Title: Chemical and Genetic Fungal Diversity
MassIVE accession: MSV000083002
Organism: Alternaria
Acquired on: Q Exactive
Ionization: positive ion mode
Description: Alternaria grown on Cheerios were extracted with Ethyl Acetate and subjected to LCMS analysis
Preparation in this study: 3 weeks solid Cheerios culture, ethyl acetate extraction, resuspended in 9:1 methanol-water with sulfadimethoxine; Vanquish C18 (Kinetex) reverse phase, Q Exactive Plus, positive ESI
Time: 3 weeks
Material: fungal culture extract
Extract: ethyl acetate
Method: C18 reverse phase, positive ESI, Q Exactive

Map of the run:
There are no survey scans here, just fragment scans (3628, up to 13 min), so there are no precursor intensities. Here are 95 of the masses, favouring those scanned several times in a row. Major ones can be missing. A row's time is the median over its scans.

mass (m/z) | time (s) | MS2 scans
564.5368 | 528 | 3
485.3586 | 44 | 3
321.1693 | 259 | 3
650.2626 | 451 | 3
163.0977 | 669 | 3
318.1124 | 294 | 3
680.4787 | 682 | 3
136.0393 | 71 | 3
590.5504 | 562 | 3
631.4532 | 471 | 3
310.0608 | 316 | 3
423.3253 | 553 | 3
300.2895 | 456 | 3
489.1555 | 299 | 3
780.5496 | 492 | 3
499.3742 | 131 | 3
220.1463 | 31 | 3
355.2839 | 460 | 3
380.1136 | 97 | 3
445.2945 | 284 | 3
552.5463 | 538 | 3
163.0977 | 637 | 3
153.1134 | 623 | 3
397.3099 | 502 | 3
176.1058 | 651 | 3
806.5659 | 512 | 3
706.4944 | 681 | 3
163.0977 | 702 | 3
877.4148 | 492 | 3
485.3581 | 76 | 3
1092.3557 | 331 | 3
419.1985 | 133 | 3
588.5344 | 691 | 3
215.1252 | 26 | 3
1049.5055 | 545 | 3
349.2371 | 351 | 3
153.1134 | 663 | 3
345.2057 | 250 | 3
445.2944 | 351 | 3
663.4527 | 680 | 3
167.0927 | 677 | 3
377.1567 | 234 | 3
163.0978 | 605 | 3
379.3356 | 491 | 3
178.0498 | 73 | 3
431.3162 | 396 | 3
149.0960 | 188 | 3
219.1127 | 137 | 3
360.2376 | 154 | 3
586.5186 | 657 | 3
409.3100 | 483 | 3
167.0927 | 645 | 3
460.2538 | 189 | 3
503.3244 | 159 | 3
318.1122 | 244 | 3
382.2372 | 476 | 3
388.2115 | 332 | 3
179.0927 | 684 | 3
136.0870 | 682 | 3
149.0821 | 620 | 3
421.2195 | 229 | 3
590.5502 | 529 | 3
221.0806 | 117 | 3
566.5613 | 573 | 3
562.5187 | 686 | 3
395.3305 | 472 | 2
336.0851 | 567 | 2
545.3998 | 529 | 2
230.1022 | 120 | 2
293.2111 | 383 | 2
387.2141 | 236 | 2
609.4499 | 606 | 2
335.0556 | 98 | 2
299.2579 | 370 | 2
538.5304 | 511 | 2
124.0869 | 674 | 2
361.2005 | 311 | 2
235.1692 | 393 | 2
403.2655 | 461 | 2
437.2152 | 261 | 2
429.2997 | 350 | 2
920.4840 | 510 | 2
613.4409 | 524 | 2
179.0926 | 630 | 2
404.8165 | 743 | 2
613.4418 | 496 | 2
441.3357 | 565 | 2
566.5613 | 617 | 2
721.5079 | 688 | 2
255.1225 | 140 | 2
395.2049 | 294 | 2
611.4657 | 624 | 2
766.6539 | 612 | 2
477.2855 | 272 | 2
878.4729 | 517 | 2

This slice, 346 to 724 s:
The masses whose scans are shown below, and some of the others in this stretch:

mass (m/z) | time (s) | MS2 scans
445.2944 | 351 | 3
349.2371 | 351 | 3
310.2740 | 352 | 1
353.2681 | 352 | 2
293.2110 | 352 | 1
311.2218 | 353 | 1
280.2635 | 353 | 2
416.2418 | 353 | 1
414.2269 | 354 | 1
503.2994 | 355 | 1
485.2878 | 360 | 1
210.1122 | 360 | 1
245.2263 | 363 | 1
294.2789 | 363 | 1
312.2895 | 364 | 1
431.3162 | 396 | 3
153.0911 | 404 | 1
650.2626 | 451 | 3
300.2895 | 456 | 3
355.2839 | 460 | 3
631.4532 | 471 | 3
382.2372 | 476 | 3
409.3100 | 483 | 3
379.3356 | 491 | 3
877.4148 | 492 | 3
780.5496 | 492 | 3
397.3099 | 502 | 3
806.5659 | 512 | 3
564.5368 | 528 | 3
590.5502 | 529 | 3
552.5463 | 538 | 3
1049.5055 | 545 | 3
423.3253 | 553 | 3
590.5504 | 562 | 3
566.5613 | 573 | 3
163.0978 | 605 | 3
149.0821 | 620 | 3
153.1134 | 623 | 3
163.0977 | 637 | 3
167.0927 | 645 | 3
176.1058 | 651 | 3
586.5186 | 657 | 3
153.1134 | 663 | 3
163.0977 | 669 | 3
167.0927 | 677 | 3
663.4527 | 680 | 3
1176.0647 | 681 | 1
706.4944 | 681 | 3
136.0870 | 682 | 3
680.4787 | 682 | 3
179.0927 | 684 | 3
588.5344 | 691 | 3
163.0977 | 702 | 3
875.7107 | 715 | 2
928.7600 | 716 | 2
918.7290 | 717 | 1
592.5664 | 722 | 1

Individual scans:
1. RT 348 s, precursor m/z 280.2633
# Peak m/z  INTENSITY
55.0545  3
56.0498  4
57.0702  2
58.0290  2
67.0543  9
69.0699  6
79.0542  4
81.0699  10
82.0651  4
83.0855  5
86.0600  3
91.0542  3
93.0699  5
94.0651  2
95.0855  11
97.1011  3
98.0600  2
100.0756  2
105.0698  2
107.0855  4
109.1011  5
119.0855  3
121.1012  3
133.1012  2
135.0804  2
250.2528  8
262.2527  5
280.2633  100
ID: Composition C18H34NO+; not identified further. Estimated probability 0.99.
Peaks: 55.0545 = C4H7+ | 56.0498 = C3H6N+ | 57.0702 = C4H9+ | 58.0290 = C2H4NO+ | 67.0543 = C5H7+ | 69.0699 = C5H9+ | 79.0542 = C6H7+ | 81.0699 = C6H9+ | 82.0651 = C5H8N+ | 83.0855 = C6H11+ | 86.0600 = C4H8NO+ | 91.0542 = C7H7+ | 93.0699 = C7H9+ | 94.0651 = C6H8N+ | 95.0855 = C7H11+ | 97.1011 = C7H13+ | 98.0600 = C5H8NO+ | 100.0756 = C5H10NO+ | 105.0698 = C8H9+ | 107.0855 = C8H11+ | 109.1011 = C8H13+ | 119.0855 = C9H11+ | 133.1012 = C10H13+ | 135.0804 = C9H11O+ | 250.2528 = C17H32N+ (loss of CH2O) | 262.2527 = C18H32N+ (loss of H2O) | 280.2633 = C18H34NO+ (precursor)

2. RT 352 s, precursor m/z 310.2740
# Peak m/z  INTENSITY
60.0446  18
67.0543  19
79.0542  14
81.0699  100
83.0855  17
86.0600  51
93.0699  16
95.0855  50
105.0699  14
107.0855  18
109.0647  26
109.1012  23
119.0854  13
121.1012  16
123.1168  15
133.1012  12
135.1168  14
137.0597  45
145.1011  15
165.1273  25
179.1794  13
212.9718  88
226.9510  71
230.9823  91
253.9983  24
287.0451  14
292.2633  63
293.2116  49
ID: Composition C19H36NO2+; not identified further. Estimated probability 1.00.
Peaks: 60.0446 = C2H6NO+ | 67.0543 = C5H7+ | 79.0542 = C6H7+ | 81.0699 = C6H9+ | 83.0855 = C6H11+ | 86.0600 = C4H8NO+ | 93.0699 = C7H9+ | 95.0855 = C7H11+ | 105.0699 = C8H9+ | 107.0855 = C8H11+ | 109.0647 = C7H9O+ | 109.1012 = C8H13+ | 119.0854 = C9H11+ | 123.1168 = C9H15+ | 133.1012 = C10H13+ | 135.1168 = C10H15+ | 137.0597 = C8H9O2+ | 145.1011 = C11H13+ | 165.1273 = C11H17O+ | 179.1794 = C13H23+ | 292.2633 = C19H34NO+ (loss of H2O)

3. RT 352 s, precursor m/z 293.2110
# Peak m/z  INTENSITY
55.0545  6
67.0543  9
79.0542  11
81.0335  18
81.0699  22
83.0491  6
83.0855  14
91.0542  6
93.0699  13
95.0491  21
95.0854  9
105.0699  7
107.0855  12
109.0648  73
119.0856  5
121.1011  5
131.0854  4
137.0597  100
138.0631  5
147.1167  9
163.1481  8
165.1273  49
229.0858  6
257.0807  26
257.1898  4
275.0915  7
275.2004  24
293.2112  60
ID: Composition C18H29O3+; not identified further. Estimated probability 0.99.
Peaks: 55.0545 = C4H7+ | 67.0543 = C5H7+ | 79.0542 = C6H7+ | 81.0335 = C5H5O+ | 81.0699 = C6H9+ | 83.0491 = C5H7O+ | 83.0855 = C6H11+ | 91.0542 = C7H7+ | 93.0699 = C7H9+ | 95.0491 = C6H7O+ | 95.0854 = C7H11+ | 105.0699 = C8H9+ | 107.0855 = C8H11+ | 109.0648 = C7H9O+ | 119.0856 = C9H11+ | 137.0597 = C8H9O2+ | 147.1167 = C11H15+ | 163.1481 = C12H19+ | 165.1273 = C11H17O+ | 257.1898 = C18H25O+ (loss of 2 H2O) | 275.2004 = C18H27O2+ (loss of H2O) | 293.2112 = C18H29O3+ (precursor)

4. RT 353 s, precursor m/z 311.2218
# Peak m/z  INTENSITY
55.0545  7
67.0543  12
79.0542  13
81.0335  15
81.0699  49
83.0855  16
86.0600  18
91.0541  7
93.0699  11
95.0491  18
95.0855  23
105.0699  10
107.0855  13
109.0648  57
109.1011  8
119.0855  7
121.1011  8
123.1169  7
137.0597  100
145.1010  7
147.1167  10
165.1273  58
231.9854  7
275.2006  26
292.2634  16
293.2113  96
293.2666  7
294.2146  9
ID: Composition C18H31O4+; not identified further. Estimated probability 1.00.
Peaks: 55.0545 = C4H7+ | 67.0543 = C5H7+ | 79.0542 = C6H7+ | 81.0335 = C5H5O+ | 81.0699 = C6H9+ | 83.0855 = C6H11+ | 91.0541 = C7H7+ | 93.0699 = C7H9+ | 95.0491 = C6H7O+ | 95.0855 = C7H11+ | 105.0699 = C8H9+ | 107.0855 = C8H11+ | 109.0648 = C7H9O+ | 109.1011 = C8H13+ | 119.0855 = C9H11+ | 123.1169 = C9H15+ | 137.0597 = C8H9O2+ | 145.1010 = C11H13+ | 147.1167 = C11H15+ | 165.1273 = C11H17O+ | 275.2006 = C18H27O2+ (loss of 2 H2O) | 293.2113 = C18H29O3+ (loss of H2O)

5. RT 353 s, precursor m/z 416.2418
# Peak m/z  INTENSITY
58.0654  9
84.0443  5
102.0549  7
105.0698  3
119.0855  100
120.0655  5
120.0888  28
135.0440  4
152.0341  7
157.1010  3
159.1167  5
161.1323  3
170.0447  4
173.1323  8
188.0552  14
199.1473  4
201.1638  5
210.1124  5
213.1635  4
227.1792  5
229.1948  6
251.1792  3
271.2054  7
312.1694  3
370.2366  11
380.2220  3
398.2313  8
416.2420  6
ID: Likely formula C24H33NO5 ([M+H]+, ion C24H34NO5+). Estimated probability 0.89.
Peaks: 58.0654 = C3H8N+ | 84.0443 = C4H6NO+ | 102.0549 = C4H8NO2+ | 119.0855 = C9H11+ | 120.0655 = C4H10NO3+ | 152.0341 = C7H6NO3+ | 159.1167 = C12H15+ | 170.0447 = C7H8NO4+ | 173.1323 = C13H17+ | 188.0552 = C7H10NO5+ | 201.1638 = C15H21+ | 210.1124 = C11H16NO3+ | 213.1635 = C16H21+ | 227.1792 = C17H23+ | 229.1948 = C17H25+ | 271.2054 = C19H27O+ | 370.2366 = C23H32NO3+ (loss of CH2O2) | 398.2313 = C24H32NO4+ (loss of H2O) | 416.2420 = C24H34NO5+ (precursor)

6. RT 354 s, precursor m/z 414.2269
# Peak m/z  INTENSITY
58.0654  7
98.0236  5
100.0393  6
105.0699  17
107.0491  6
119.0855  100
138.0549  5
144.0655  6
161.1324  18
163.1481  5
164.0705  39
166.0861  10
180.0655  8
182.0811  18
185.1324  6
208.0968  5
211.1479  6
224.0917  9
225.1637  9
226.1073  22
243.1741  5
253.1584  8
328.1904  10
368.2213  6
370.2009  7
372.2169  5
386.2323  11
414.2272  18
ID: Composition C24H32NO5+; not identified further. Estimated probability 0.98.
Peaks: 58.0654 = C3H8N+ | 98.0236 = C4H4NO2+ | 100.0393 = C4H6NO2+ | 105.0699 = C8H9+ | 107.0491 = C7H7O+ | 119.0855 = C9H11+ | 138.0549 = C7H8NO2+ | 144.0655 = C6H10NO3+ | 161.1324 = C12H17+ | 163.1481 = C12H19+ | 164.0705 = C9H10NO2+ | 166.0861 = C9H12NO2+ | 180.0655 = C9H10NO3+ | 182.0811 = C9H12NO3+ | 185.1324 = C14H17+ | 208.0968 = C11H14NO3+ | 211.1479 = C16H19+ | 224.0917 = C11H14NO4+ | 225.1637 = C17H21+ | 226.1073 = C11H16NO4+ | 243.1741 = C17H23O+ | 253.1584 = C18H21O+ | 328.1904 = C20H26NO3+ (loss of C4H6O2) | 368.2213 = C23H30NO3+ (loss of CH2O2) | 370.2009 = C22H28NO4+ (loss of C2H4O) | 372.2169 = C22H30NO4+ (loss of C2H2O) | 386.2323 = C23H32NO4+ (loss of CO) | 414.2272 = C24H32NO5+ (precursor)

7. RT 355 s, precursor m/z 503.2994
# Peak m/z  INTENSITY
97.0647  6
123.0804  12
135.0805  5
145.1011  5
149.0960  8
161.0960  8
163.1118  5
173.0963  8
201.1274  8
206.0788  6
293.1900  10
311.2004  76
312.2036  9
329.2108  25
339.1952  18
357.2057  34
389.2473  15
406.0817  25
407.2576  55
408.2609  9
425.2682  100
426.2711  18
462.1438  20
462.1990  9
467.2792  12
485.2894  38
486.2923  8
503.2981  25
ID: Composition C29H43O7+; not identified further. Estimated probability 0.93.
Peaks: 97.0647 = C6H9O+ | 123.0804 = C8H11O+ | 135.0805 = C9H11O+ | 145.1011 = C11H13+ | 149.0960 = C10H13O+ | 161.0960 = C11H13O+ | 163.1118 = C11H15O+ | 173.0963 = C12H13O+ | 201.1274 = C14H17O+ | 293.1900 = C21H25O+ | 311.2004 = C21H27O2+ | 329.2108 = C21H29O3+ | 339.1952 = C22H27O3+ | 357.2057 = C22H29O4+ | 389.2473 = C27H33O2+ | 407.2576 = C27H35O3+ | 425.2682 = C27H37O4+ (loss of C2H6O3) | 467.2792 = C29H39O5+ (loss of 2 H2O) | 485.2894 = C29H41O6+ (loss of H2O) | 503.2981 = C29H43O7+ (precursor)

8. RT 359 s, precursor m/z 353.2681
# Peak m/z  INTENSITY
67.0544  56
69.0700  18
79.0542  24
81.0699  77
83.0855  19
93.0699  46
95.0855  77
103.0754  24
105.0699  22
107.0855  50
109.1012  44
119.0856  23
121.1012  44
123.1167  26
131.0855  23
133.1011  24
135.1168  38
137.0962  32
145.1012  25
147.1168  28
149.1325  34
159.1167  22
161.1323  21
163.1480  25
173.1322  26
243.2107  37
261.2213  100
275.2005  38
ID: [M+H]+ of MG 18:3, C21H36O4. Estimated probability 0.92.
Peaks: 67.0544 = C5H7+ | 69.0700 = C5H9+ | 79.0542 = C6H7+ | 81.0699 = C6H9+ | 83.0855 = C6H11+ | 93.0699 = C7H9+ | 95.0855 = C7H11+ | 103.0754 = C5H11O2+ | 105.0699 = C8H9+ | 107.0855 = C8H11+ | 109.1012 = C8H13+ | 119.0856 = C9H11+ | 123.1167 = C9H15+ | 131.0855 = C10H11+ | 133.1011 = C10H13+ | 135.1168 = C10H15+ | 137.0962 = C9H13O+ | 145.1012 = C11H13+ | 147.1168 = C11H15+ | 149.1325 = C11H17+ | 159.1167 = C12H15+ | 161.1323 = C12H17+ | 163.1480 = C12H19+ | 173.1322 = C13H17+ | 243.2107 = C18H27+ | 261.2213 = C18H29O+ (loss of C3H8O3) | 275.2005 = C18H27O2+

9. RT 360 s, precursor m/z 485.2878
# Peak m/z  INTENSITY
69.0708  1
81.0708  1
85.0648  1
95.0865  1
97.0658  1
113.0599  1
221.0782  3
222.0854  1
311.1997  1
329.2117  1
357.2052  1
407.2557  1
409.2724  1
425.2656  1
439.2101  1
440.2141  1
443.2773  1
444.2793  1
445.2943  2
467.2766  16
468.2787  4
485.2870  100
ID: Likely formula C27H42O6 ([M+Na]+, ion C27H42NaO6+). Estimated probability 0.93. Class: Steroids and steroid derivatives.
Peaks: 221.0782 = C10H14NaO4+ | 311.1997 = C21H27O2+ | 329.2117 = C21H29O3+ | 407.2557 = C25H36NaO3+ (loss of C2H6O3) | 425.2656 = C25H38NaO4+ (loss of C2H4O2) | 443.2773 = C25H40NaO5+ (loss of C2H2O) | 445.2943 = C27H41O5+ (loss of HNaO) | 467.2766 = C27H40NaO5+ (loss of H2O) | 485.2870 = C27H42NaO6+ (precursor)
Chance of each structure for C27H42O6 [M+Na]+: 15% 3-dehydroecdysone, CC(C(O)CCC(C)(C)O)C1CCC2(O)C3=CC(=O)C4CC(=O)C(O)CC4(C)C3CCC12C | 7% Podecdysone B, CC(C)(O)CCC(O)C(C)(O)C1CC=C2C3=C(CCC21C)C1(C)CC(O)C(O)CC1C(=O)C3 | 6% shidasterone, CC1(C)CCC(C(C)(O)C2CCC3(O)C4=CC(=O)C5CC(O)C(O)CC5(C)C4CCC23C)O1 | 72% other

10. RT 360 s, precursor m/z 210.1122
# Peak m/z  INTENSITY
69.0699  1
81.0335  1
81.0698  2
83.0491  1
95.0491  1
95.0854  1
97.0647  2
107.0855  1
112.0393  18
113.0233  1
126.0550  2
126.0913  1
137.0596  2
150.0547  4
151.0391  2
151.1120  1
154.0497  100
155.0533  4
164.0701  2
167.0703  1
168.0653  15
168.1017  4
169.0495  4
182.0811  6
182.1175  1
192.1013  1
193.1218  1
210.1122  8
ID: Composition C11H16NO3+; not identified further. Estimated probability 1.00.
Peaks: 112.0393 = C5H6NO2+ (loss of C6H10O) | 150.0547 = C8H8NO2+ (loss of C3H8O) | 154.0497 = C7H8NO3+ (loss of C4H8) | 168.0653 = C8H10NO3+ (loss of C3H6) | 182.0811 = C9H12NO3+ (loss of C2H4) | 210.1122 = C11H16NO3+ (precursor)

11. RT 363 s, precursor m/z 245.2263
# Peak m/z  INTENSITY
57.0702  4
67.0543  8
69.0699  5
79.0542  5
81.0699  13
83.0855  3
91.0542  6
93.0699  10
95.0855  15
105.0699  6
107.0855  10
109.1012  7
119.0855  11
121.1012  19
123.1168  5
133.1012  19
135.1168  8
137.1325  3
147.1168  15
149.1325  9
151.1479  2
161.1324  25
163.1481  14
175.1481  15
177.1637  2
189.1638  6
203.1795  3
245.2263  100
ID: Composition C18H29+; not identified further. Estimated probability 1.00.
Peaks: 57.0702 = C4H9+ | 67.0543 = C5H7+ | 69.0699 = C5H9+ | 79.0542 = C6H7+ | 81.0699 = C6H9+ | 83.0855 = C6H11+ | 91.0542 = C7H7+ | 93.0699 = C7H9+ | 95.0855 = C7H11+ | 105.0699 = C8H9+ | 107.0855 = C8H11+ | 109.1012 = C8H13+ | 119.0855 = C9H11+ | 123.1168 = C9H15+ | 133.1012 = C10H13+ | 135.1168 = C10H15+ | 137.1325 = C10H17+ | 147.1168 = C11H15+ (loss of C7H14) | 149.1325 = C11H17+ (loss of C7H12) | 151.1479 = C11H19+ (loss of C7H10) | 161.1324 = C12H17+ (loss of C6H12) | 163.1481 = C12H19+ (loss of C6H10) | 175.1481 = C13H19+ (loss of C5H10) | 177.1637 = C13H21+ (loss of C5H8) | 189.1638 = C14H21+ (loss of C4H8) | 203.1795 = C15H23+ (loss of C3H6) | 245.2263 = C18H29+ (precursor)

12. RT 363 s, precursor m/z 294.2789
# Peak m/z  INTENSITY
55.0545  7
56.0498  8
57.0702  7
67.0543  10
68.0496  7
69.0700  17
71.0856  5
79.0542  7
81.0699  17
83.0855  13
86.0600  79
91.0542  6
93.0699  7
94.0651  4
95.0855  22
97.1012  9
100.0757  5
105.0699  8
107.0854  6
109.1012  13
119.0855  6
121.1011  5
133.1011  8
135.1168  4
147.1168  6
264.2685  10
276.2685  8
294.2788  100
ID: Composition C19H36NO+; not identified further. Estimated probability 0.99.
Peaks: 55.0545 = C4H7+ | 56.0498 = C3H6N+ | 57.0702 = C4H9+ | 67.0543 = C5H7+ | 68.0496 = C4H6N+ | 69.0700 = C5H9+ | 71.0856 = C5H11+ | 79.0542 = C6H7+ | 81.0699 = C6H9+ | 83.0855 = C6H11+ | 86.0600 = C4H8NO+ | 91.0542 = C7H7+ | 93.0699 = C7H9+ | 94.0651 = C6H8N+ | 95.0855 = C7H11+ | 97.1012 = C7H13+ | 100.0757 = C5H10NO+ | 105.0699 = C8H9+ | 107.0854 = C8H11+ | 109.1012 = C8H13+ | 119.0855 = C9H11+ | 133.1011 = C10H13+ | 135.1168 = C10H15+ | 147.1168 = C11H15+ | 264.2685 = C18H34N+ (loss of CH2O) | 276.2685 = C19H34N+ (loss of H2O) | 294.2788 = C19H36NO+ (precursor)

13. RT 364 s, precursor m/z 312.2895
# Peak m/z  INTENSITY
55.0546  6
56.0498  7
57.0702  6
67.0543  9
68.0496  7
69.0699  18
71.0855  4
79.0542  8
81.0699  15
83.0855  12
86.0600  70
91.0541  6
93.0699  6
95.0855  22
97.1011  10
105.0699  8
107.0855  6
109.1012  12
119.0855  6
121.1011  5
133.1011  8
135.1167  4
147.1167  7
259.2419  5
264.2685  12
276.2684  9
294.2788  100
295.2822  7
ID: Composition C19H38NO2+; not identified further. Estimated probability 1.00.
Peaks: 55.0546 = C4H7+ | 56.0498 = C3H6N+ | 57.0702 = C4H9+ | 67.0543 = C5H7+ | 68.0496 = C4H6N+ | 69.0699 = C5H9+ | 71.0855 = C5H11+ | 79.0542 = C6H7+ | 81.0699 = C6H9+ | 83.0855 = C6H11+ | 86.0600 = C4H8NO+ | 91.0541 = C7H7+ | 93.0699 = C7H9+ | 95.0855 = C7H11+ | 97.1011 = C7H13+ | 105.0699 = C8H9+ | 107.0855 = C8H11+ | 109.1012 = C8H13+ | 119.0855 = C9H11+ | 133.1011 = C10H13+ | 135.1167 = C10H15+ | 147.1167 = C11H15+ | 259.2419 = C19H31+ (loss of 2 H2O + NH3) | 264.2685 = C18H34N+ (loss of CH4O2) | 276.2684 = C19H34N+ (loss of 2 H2O) | 294.2788 = C19H36NO+ (loss of H2O)

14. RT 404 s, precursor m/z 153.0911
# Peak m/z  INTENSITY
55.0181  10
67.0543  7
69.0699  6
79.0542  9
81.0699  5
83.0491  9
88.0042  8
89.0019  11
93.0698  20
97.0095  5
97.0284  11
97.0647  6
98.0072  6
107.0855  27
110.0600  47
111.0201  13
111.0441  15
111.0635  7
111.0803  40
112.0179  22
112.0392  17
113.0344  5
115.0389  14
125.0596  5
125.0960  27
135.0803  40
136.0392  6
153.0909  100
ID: Composition C9H13O2+; not identified further. Estimated probability 1.00.
Peaks: 55.0181 = C3H3O+ (loss of C6H10O) | 67.0543 = C5H7+ (loss of C4H6O2) | 69.0699 = C5H9+ (loss of C4H4O2) | 79.0542 = C6H7+ (loss of C3H6O2) | 81.0699 = C6H9+ (loss of C3H4O2) | 83.0491 = C5H7O+ (loss of C4H6O) | 93.0698 = C7H9+ (loss of C2H4O2) | 97.0284 = C5H5O2+ (loss of C4H8) | 97.0647 = C6H9O+ (loss of C3H4O) | 107.0855 = C8H11+ (loss of CH2O2) | 111.0441 = C6H7O2+ (loss of C3H6) | 111.0803 = C7H11O+ (loss of C2H2O) | 125.0596 = C7H9O2+ (loss of C2H4) | 125.0960 = C8H13O+ (loss of CO) | 135.0803 = C9H11O+ (loss of H2O) | 153.0909 = C9H13O2+ (precursor)

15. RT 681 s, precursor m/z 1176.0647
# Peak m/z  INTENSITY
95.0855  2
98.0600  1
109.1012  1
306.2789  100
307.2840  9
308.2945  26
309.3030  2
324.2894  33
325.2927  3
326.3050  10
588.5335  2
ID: Tentative composition C76H139N2O6+. Estimated probability 0.66.
Peaks: 306.2789 = C20H36NO+ | 308.2945 = C20H38NO+ | 324.2894 = C20H38NO2+ | 326.3050 = C20H40NO2+
Chance of each structure for C38H69NO3 [2M+H]+: 18% CCCCCC=CCC=CCCCCCCCC(=O)NCCOC(=O)CCCCCCCC=CCCCCCCCC (in silico) | 82% other

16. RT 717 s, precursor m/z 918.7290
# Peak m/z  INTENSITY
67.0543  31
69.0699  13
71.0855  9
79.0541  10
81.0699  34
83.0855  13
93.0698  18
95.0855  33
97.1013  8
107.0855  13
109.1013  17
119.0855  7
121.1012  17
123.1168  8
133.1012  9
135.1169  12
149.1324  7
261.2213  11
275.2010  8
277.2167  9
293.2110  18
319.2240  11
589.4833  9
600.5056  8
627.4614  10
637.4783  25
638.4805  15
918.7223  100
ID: By mass alone: 149.1324 C11H17+, 135.1169 C10H15+, 133.1012 C10H13+, 123.1168 C9H15+, 119.0855 C9H11+, 109.1013 C8H13+, 107.0855 C8H11+, 97.1013 C7H13+, 95.0855 C7H11+, 93.0698 C7H9+, 83.0855 C6H11+, 81.0699 C6H9+, 79.0541 C6H7+, 71.0855 C5H11+, 69.0699 C5H9+, 67.0543 C5H7+. No formula scored well. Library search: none.

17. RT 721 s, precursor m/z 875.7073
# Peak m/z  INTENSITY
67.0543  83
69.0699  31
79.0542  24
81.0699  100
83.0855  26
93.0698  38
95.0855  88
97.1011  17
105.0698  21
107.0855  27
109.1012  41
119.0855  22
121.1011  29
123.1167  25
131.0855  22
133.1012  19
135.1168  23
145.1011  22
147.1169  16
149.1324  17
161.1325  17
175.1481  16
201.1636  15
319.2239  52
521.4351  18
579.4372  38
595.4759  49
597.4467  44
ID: By mass alone: 161.1325 C12H17+, 149.1324 C11H17+, 147.1169 C11H15+, 145.1011 C11H13+, 135.1168 C10H15+, 133.1012 C10H13+, 131.0855 C10H11+, 123.1167 C9H15+, 119.0855 C9H11+, 109.1012 C8H13+, 107.0855 C8H11+, 105.0698 C8H9+, 97.1011 C7H13+, 95.0855 C7H11+, 93.0698 C7H9+, 83.0855 C6H11+, 81.0699 C6H9+, 79.0542 C6H7+, 69.0699 C5H9+, 67.0543 C5H7+. No formula scored well. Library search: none.

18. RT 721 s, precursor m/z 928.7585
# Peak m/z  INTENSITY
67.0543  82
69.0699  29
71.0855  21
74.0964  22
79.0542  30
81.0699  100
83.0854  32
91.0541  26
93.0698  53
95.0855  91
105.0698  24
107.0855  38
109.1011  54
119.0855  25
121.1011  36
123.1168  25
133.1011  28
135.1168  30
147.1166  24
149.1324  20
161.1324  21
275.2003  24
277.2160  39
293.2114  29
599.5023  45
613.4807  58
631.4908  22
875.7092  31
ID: Tentative composition C57H102NO8+. Estimated probability 0.88.
Peaks: 67.0543 = C5H7+ | 69.0699 = C5H9+ | 71.0855 = C5H11+ | 79.0542 = C6H7+ | 81.0699 = C6H9+ | 83.0854 = C6H11+ | 91.0541 = C7H7+ | 93.0698 = C7H9+ | 95.0855 = C7H11+ | 105.0698 = C8H9+ | 107.0855 = C8H11+ | 109.1011 = C8H13+ | 119.0855 = C9H11+ | 123.1168 = C9H15+ | 133.1011 = C10H13+ | 135.1168 = C10H15+ | 147.1166 = C11H15+ | 149.1324 = C11H17+ | 161.1324 = C12H17+ | 275.2003 = C18H27O2+ | 277.2160 = C18H29O2+ | 293.2114 = C18H29O3+ | 599.5023 = C39H67O4+ | 613.4807 = C39H65O5+ | 631.4908 = C39H67O6+ | 875.7092 = C57H95O6+ (loss of 2 H2O + NH3)

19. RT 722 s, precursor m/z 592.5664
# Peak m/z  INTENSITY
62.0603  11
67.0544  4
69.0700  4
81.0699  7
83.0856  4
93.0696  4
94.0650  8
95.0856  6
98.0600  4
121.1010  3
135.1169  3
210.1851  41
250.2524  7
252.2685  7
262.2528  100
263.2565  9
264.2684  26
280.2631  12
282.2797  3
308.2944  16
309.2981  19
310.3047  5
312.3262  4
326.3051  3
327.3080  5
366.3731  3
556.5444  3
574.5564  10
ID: A weak lead: Cer 38:2;O2, C38H73NO3, [M+H]+. Estimated probability 0.63.
Peaks: 62.0603 = C2H8NO+ | 67.0544 = C5H7+ | 69.0700 = C5H9+ | 81.0699 = C6H9+ | 94.0650 = C6H8N+ | 95.0856 = C7H11+ | 210.1851 = C13H24NO+ | 250.2524 = C17H32N+ | 252.2685 = C17H34N+ | 262.2528 = C18H32N+ | 264.2684 = C18H34N+ | 280.2631 = C18H34NO+ | 308.2944 = C20H38NO+ | 574.5564 = C38H72NO2+ (loss of H2O)

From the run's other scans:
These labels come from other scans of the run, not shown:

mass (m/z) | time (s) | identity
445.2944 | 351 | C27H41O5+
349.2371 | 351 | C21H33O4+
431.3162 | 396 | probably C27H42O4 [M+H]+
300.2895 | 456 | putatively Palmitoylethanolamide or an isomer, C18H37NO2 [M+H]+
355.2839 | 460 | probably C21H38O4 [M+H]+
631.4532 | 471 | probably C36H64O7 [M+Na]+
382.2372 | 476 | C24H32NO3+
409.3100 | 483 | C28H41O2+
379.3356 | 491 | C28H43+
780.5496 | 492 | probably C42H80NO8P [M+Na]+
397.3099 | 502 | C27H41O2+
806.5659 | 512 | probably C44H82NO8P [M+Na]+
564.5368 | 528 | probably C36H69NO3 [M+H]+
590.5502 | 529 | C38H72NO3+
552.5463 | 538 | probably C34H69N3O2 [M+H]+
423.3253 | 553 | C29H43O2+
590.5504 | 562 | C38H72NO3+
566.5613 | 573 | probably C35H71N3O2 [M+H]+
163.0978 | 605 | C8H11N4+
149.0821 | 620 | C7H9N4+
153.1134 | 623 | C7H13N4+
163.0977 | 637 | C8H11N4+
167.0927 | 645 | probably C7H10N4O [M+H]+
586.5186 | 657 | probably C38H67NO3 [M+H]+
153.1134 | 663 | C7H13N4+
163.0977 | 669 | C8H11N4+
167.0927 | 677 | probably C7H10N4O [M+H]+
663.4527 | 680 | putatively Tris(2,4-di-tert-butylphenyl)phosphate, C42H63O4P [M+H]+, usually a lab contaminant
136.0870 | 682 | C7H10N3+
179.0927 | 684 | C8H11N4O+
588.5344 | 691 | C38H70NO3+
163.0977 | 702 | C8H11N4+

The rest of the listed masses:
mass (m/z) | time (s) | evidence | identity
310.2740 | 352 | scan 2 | C19H36NO2+
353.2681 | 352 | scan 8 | MG 18:3, C21H36O4 [M+H]+
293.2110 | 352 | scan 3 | C18H29O3+
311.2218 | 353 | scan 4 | C18H31O4+
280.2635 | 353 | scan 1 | C18H34NO+
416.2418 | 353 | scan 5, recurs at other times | probably C24H33NO5 [M+H]+ (perhaps background, or a peak's tail)
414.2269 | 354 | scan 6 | C24H32NO5+
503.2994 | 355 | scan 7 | C29H43O7+
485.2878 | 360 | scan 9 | probably C27H42O6 [M+Na]+
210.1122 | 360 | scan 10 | C11H16NO3+
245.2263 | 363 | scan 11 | C18H29+
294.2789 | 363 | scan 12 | C19H36NO+
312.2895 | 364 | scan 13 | C19H38NO2+
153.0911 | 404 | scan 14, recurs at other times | C9H13O2+ (perhaps background, or a peak's tail)
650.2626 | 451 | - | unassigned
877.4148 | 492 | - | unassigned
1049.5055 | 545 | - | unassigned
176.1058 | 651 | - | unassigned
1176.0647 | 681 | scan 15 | tentatively C76H139N2O6+
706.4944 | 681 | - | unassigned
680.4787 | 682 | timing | probably [M+NH4]+ of the molecule that gives 663.4527 (putatively Tris(2,4-di-tert-butylphenyl)phosphate), usually a lab contaminant
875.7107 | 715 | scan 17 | unassigned
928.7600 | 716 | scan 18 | tentatively C57H102NO8+
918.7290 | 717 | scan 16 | unassigned
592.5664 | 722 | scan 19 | tentatively Cer 38:2;O2, C38H73NO3 [M+H]+

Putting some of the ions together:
- At 680 s, 2 masses probably come from one molecule, putatively Tris(2,4-di-tert-butylphenyl)phosphate (C42H63O4P), usually a lab contaminant: 663.4527 [M+H]+ and 680.4787 [M+NH4]+.